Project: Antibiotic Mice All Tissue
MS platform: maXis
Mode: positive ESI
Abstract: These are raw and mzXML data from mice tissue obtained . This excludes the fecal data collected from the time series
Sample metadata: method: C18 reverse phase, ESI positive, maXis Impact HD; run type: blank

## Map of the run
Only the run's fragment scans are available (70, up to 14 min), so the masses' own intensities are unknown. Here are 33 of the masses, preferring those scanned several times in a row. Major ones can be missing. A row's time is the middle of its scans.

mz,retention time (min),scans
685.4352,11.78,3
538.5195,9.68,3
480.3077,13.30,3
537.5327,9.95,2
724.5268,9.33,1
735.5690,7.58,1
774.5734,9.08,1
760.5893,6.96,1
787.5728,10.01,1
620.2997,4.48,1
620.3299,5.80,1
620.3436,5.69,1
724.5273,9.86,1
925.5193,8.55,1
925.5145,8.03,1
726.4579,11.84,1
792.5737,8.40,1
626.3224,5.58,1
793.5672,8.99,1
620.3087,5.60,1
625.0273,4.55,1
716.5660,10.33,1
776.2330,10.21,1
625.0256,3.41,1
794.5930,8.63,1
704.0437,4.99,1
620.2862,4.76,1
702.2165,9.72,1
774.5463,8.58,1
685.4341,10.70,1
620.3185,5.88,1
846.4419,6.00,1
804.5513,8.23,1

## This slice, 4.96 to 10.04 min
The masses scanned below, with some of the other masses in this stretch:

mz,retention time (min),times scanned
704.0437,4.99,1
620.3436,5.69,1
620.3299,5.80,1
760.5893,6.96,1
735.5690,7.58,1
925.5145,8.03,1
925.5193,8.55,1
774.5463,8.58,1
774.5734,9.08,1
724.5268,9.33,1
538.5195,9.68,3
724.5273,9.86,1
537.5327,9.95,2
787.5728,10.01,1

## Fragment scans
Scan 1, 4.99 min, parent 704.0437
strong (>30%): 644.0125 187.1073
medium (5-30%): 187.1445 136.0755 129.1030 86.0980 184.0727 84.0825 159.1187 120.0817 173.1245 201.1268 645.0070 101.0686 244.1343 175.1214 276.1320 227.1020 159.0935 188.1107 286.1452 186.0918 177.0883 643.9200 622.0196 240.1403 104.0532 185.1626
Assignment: Fragments with one fitting formula: 129.1030 C6H13N2O+, 120.0817 C8H10N+.

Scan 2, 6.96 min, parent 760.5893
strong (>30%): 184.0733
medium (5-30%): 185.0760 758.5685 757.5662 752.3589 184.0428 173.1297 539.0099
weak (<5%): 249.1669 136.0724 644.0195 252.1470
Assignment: C42H83NO8P+; most likely C42H82NO8P as [M+H]+. No structure assigned. (p = 0.92). Likely class: Glycerophospholipids.
Peaks:
- 184.0733 = C5H15NO4P+

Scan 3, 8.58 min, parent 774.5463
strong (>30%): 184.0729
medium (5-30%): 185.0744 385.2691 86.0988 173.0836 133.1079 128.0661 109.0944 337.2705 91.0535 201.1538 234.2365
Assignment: Tentative composition C45H77NO7P+. (p = 0.61).
Peaks:
- 91.0535 = C7H7+
- 184.0729 = C5H15NO4P+
- 337.2705 = C21H37O3+
- 385.2691 = C18H42O6P+

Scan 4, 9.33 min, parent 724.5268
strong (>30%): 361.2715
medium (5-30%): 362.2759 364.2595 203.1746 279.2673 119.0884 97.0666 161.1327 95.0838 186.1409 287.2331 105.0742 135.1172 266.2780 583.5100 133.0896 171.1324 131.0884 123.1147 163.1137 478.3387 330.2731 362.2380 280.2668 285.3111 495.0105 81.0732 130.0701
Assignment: Tentative composition C39H76NNaO7P+. A better scan would help confirm this. (p = 0.72).
Peaks:
- 135.1172 = C10H15+
- 161.1327 = C12H17+
- 287.2331 = C18H32NaO+
- 478.3387 = C26H50NNaO3P+

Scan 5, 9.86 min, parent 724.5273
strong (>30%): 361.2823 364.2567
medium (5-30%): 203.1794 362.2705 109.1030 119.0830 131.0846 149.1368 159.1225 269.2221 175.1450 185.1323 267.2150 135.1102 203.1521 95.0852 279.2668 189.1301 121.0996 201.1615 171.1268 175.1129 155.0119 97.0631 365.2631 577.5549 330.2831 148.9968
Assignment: The ion is C41H75NO7P+.

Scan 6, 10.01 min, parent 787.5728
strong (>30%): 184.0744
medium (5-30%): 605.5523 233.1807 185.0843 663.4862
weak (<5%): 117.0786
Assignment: Likely the lipid SM 41:8;O2 (C46H79N2O6P, [M+H]+). (p = 0.73)

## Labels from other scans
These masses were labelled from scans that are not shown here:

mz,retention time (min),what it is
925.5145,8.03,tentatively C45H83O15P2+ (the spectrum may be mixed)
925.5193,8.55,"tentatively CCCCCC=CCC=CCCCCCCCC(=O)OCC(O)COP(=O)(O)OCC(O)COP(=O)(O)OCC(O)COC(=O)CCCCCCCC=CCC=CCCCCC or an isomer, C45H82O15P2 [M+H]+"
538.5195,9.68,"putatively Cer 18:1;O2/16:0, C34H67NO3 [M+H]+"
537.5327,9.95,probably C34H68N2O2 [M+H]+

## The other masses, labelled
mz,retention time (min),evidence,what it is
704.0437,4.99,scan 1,unknown
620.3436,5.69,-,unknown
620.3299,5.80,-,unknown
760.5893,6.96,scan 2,probably C42H82NO8P [M+H]+
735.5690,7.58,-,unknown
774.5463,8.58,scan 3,tentatively C45H77NO7P+
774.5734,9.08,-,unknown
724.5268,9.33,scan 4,tentatively C39H76NNaO7P+
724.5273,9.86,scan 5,probably C41H75NO7P+
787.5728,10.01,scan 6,"likely SM 41:8;O2, C46H79N2O6P [M+H]+"